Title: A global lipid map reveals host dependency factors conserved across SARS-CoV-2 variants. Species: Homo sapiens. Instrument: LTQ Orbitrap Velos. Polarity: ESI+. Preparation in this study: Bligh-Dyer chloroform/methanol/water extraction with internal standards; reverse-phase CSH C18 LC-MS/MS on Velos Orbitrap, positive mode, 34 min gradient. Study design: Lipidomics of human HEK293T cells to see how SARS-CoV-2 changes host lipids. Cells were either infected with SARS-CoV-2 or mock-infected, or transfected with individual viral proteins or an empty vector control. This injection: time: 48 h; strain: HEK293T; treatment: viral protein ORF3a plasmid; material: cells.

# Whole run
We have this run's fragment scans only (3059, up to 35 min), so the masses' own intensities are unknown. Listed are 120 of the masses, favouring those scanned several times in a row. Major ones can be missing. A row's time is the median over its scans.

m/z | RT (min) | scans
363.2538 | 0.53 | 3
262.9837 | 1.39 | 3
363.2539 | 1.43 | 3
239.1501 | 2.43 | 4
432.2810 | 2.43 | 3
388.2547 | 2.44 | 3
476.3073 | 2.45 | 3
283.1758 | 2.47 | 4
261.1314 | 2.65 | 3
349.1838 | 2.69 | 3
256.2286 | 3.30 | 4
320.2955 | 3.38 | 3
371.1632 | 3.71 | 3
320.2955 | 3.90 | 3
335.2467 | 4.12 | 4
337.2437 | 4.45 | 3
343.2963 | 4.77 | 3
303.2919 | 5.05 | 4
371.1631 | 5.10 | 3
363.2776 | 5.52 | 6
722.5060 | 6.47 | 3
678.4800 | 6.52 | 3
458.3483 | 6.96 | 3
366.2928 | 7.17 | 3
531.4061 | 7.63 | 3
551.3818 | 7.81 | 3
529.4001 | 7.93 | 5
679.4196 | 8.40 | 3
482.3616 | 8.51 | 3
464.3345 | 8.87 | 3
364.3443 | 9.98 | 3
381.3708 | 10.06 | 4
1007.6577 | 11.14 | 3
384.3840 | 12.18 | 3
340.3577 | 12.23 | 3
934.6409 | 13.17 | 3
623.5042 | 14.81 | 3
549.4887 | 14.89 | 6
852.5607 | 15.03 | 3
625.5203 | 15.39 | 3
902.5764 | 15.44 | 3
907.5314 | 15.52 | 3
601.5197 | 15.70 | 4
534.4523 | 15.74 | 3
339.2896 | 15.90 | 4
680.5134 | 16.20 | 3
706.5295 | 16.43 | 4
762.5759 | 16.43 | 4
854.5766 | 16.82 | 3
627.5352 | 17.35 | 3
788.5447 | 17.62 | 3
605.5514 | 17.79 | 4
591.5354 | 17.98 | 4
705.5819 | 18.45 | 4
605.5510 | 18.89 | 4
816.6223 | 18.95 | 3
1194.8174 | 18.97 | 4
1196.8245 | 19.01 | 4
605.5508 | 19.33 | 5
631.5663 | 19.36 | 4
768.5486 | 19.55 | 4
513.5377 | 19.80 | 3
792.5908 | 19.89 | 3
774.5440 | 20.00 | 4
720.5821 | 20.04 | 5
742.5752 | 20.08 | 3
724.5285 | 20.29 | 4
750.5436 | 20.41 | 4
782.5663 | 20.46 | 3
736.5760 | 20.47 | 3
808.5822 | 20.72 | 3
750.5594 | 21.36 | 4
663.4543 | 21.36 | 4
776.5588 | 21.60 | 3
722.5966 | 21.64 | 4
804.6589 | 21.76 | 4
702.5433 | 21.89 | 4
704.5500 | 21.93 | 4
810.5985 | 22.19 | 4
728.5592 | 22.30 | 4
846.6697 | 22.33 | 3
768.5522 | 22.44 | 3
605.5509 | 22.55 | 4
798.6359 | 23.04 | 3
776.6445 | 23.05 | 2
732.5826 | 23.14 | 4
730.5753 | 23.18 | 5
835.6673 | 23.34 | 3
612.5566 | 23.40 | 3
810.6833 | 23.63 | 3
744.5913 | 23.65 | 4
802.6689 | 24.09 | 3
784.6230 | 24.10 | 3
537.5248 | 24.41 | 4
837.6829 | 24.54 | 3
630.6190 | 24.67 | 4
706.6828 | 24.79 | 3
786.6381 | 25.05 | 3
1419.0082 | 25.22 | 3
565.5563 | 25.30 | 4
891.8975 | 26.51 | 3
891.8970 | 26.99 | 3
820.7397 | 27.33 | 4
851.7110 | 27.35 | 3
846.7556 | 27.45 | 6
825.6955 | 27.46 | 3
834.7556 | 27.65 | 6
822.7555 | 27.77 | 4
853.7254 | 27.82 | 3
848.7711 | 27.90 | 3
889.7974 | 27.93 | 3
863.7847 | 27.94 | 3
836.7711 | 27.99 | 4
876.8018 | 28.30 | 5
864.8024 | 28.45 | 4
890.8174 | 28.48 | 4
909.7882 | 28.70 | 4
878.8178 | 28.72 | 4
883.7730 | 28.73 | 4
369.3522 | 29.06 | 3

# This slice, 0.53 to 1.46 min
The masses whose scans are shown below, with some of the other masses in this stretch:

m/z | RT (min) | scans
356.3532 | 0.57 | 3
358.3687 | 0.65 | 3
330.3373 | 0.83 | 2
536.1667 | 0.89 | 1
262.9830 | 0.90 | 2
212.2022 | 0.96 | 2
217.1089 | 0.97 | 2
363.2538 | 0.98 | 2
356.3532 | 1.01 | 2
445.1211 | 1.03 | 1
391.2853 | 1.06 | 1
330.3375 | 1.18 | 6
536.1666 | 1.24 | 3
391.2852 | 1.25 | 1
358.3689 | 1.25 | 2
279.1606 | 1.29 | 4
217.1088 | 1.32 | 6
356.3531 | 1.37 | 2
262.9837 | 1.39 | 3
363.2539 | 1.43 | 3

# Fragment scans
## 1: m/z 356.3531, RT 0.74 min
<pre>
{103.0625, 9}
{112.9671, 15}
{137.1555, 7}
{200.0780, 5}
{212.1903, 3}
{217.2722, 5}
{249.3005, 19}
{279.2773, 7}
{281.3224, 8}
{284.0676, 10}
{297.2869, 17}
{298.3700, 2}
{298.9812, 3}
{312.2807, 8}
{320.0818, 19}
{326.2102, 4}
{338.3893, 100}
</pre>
The ion is C22H46NO2+. This scan alone may not settle the call. Some main peaks are unassigned, so the spectrum may be mixed.

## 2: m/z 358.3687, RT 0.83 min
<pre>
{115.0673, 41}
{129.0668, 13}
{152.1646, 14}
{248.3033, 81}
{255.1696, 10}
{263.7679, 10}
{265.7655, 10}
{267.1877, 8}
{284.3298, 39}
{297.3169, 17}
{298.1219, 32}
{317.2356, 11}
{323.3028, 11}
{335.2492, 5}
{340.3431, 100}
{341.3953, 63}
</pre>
Ion formula probably C22H48NO2+. This scan alone may not settle the call. Some main peaks are unassigned, so the spectrum may be mixed.

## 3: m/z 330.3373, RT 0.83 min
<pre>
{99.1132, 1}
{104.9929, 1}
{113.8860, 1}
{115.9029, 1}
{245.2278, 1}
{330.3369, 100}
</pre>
Ion formula probably C20H44NO2+.

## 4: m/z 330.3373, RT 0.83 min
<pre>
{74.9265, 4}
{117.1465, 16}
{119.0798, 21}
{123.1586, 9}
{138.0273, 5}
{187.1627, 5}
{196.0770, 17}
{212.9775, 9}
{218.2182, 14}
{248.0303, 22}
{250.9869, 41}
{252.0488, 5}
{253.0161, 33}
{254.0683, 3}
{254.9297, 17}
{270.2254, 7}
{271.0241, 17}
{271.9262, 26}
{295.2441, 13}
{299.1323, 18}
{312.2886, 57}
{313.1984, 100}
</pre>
Ion formula probably C20H44NO2+. Some main peaks are unassigned, so the spectrum may be mixed.

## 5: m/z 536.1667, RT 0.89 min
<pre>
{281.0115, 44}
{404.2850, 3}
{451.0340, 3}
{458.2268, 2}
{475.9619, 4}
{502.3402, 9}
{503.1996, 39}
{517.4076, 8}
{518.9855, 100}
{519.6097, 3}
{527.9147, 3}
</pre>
Likely siloxane background ion. This scan alone may not settle the call. Confidence 0.91.

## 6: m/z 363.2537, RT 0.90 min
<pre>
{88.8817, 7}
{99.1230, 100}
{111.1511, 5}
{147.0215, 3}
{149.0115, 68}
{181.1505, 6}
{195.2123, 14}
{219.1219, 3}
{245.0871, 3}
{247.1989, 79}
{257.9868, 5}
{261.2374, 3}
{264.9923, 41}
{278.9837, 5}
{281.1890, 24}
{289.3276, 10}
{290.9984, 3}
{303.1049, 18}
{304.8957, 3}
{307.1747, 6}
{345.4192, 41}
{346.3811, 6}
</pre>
The ion is C22H35O4+. This scan alone may not settle the call. Some main peaks are unassigned, so the spectrum may be mixed.

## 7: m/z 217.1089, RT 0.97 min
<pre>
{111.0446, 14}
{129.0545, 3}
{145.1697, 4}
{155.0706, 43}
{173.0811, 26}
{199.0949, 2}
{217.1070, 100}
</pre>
Fragments with one fitting formula: 173.0811 C8H13O4+, 155.0706 C8H11O3+, 129.0545 C6H9O3+, 111.0446 C6H7O2+.

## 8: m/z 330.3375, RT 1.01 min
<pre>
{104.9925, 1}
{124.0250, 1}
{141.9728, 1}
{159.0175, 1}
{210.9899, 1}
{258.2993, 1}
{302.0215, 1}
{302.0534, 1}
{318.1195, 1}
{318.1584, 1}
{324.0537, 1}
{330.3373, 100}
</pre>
Ion formula probably C20H44NO2+. This scan alone may not settle the call.

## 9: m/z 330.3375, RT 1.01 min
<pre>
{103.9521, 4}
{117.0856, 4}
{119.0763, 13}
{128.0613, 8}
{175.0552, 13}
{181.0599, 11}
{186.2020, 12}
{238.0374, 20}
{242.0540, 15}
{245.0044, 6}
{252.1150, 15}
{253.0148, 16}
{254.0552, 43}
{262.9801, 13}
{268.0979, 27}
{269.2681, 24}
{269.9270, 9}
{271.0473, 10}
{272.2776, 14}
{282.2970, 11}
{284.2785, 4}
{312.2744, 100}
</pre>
Ion formula probably C20H44NO2+. This scan alone may not settle the call. Some main peaks are unassigned, so the spectrum may be mixed.

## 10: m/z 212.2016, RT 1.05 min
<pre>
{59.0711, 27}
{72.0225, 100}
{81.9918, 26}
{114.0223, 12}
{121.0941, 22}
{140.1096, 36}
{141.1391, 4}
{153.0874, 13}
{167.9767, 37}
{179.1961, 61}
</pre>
Ion formula probably C13H26NO+. This scan alone may not settle the call. Some main peaks are unassigned, so the spectrum may be mixed.

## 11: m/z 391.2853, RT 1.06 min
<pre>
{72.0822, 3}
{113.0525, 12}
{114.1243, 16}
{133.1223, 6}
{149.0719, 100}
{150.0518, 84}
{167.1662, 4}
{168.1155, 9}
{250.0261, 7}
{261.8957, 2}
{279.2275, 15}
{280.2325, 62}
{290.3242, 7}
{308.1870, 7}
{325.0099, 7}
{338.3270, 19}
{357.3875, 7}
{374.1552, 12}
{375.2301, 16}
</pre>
Ion formula probably C24H39O4+. This scan alone may not settle the call. Some main peaks are unassigned, so the spectrum may be mixed.

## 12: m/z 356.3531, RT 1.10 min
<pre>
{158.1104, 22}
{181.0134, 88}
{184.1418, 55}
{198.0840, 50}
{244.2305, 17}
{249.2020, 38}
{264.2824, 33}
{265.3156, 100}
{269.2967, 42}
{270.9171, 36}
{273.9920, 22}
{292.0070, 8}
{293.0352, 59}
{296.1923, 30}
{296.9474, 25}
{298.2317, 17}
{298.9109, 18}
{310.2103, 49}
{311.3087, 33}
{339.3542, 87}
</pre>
Ion formula probably C22H46NO2+. This scan alone may not settle the call. Some main peaks are unassigned, so the spectrum may be mixed.

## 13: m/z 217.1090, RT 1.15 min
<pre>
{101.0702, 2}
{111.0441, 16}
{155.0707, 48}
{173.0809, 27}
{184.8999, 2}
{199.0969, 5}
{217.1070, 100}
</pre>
Fragments with one fitting formula: 173.0809 C8H13O4+, 155.0707 C8H11O3+, 111.0441 C6H7O2+.

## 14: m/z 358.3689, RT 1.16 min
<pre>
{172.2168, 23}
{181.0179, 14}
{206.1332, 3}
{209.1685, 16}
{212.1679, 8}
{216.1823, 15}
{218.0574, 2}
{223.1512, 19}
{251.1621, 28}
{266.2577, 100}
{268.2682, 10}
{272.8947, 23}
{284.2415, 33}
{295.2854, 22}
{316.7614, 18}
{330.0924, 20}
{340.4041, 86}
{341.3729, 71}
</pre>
Ion formula probably C22H48NO2+. This scan alone may not settle the call. Some main peaks are unassigned, so the spectrum may be mixed.

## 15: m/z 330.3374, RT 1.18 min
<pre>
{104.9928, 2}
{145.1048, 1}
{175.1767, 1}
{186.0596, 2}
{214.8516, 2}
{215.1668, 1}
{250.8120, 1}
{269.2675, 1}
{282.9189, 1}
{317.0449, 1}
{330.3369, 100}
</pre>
Ion formula probably C20H44NO2+.

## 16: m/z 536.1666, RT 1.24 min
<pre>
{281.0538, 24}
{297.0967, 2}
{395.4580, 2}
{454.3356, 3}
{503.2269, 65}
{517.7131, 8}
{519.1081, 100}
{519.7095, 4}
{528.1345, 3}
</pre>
Likely siloxane background ion. This scan alone may not settle the call. Confidence 0.93.

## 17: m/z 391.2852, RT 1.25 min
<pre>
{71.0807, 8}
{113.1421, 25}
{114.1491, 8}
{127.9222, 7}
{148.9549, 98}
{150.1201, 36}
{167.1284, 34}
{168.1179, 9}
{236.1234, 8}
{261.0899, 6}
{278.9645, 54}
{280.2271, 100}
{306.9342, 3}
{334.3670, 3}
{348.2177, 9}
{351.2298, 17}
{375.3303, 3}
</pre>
Ion formula probably C24H39O4+. This scan alone may not settle the call. Some main peaks are unassigned, so the spectrum may be mixed.

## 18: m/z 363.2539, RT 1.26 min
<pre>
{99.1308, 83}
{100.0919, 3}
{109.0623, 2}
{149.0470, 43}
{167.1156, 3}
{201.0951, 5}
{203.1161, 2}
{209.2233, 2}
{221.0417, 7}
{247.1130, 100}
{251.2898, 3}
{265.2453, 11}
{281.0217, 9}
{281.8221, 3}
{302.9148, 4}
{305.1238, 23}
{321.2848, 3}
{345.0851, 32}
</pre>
Ion formula probably C22H35O4+. This scan alone may not settle the call. Some main peaks are unassigned, so the spectrum may be mixed.

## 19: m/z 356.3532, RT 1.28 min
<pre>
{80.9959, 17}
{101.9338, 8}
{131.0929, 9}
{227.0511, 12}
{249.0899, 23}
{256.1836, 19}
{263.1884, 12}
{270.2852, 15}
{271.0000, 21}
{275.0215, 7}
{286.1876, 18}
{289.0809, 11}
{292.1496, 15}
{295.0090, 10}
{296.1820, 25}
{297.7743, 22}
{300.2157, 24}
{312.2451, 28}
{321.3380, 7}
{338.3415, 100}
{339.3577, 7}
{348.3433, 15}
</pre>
Ion formula probably C22H46NO2+. Some main peaks are unassigned, so the spectrum may be mixed.

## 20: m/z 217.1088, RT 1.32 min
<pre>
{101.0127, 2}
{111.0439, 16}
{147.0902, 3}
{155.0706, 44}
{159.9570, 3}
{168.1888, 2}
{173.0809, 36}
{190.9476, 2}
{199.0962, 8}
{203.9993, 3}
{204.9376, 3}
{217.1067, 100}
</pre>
Fragments with one fitting formula: 173.0809 C8H13O4+, 155.0706 C8H11O3+, 111.0439 C6H7O2+.

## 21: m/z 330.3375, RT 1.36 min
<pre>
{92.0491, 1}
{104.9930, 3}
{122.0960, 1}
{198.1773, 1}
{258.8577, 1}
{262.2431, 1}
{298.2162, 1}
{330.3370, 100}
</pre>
Ion formula probably C20H44NO2+. This scan alone may not settle the call.

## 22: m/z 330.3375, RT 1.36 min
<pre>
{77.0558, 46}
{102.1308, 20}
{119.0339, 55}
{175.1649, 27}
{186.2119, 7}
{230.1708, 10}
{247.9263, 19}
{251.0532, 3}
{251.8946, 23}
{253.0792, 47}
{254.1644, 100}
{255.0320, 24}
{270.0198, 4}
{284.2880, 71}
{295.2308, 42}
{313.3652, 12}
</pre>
Ion formula probably C20H44NO2+. This scan alone may not settle the call. Some main peaks are unassigned, so the spectrum may be mixed.

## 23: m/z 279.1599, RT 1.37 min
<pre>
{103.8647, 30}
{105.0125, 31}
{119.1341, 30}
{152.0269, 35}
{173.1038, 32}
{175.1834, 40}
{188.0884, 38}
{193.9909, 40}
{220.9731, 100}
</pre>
Ion formula probably C16H23O4+. This scan alone may not settle the call.

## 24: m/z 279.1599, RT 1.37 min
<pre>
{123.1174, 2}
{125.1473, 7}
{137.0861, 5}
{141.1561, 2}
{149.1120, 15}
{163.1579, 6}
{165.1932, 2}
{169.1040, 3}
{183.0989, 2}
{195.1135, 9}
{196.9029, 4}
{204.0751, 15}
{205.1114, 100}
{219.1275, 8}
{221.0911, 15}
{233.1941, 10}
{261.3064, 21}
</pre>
Ion formula probably C16H23O4+. This scan alone may not settle the call. Some main peaks are unassigned, so the spectrum may be mixed.

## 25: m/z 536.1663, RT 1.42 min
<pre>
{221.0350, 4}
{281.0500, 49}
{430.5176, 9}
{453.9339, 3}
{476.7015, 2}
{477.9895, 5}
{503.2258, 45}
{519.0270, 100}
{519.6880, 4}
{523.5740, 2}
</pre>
Likely siloxane background ion. This scan alone may not settle the call. Confidence 0.93.

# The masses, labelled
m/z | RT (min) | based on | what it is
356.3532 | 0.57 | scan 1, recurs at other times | probably C22H46NO2+ (the spectrum may be mixed) (perhaps background, or a peak's tail)
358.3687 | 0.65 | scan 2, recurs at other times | tentatively C22H48NO2+ (the spectrum may be mixed) (perhaps background, or a peak's tail)
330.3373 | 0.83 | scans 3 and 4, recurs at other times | tentatively C20H44NO2+ (perhaps background, or a peak's tail)
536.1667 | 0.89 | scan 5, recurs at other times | probably a siloxane background ion (perhaps background, or a peak's tail)
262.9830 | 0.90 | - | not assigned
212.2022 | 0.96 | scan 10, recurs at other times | tentatively C13H26NO+ (the spectrum may be mixed) (perhaps background, or a peak's tail)
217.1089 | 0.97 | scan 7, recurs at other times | not assigned (perhaps background, or a peak's tail)
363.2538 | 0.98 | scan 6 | probably C22H35O4+ (the spectrum may be mixed)
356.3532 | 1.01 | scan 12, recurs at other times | tentatively C22H46NO2+ (the spectrum may be mixed) (perhaps background, or a peak's tail)
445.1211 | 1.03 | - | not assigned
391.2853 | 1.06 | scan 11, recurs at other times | tentatively C24H39O4+ (the spectrum may be mixed) (perhaps background, or a peak's tail)
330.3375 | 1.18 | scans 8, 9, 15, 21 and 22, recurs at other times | tentatively C20H44NO2+ (perhaps background, or a peak's tail)
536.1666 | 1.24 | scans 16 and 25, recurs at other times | probably a siloxane background ion (perhaps background, or a peak's tail)
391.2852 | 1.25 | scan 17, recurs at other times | tentatively C24H39O4+ (the spectrum may be mixed) (perhaps background, or a peak's tail)
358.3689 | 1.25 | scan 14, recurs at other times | tentatively C22H48NO2+ (the spectrum may be mixed) (perhaps background, or a peak's tail)
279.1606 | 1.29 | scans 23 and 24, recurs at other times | tentatively C16H23O4+ (perhaps background, or a peak's tail)
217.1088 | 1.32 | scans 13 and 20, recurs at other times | not assigned (perhaps background, or a peak's tail)
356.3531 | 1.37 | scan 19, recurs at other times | tentatively C22H46NO2+ (the spectrum may be mixed) (perhaps background, or a peak's tail)
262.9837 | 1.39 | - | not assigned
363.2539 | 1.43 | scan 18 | tentatively C22H35O4+ (the spectrum may be mixed)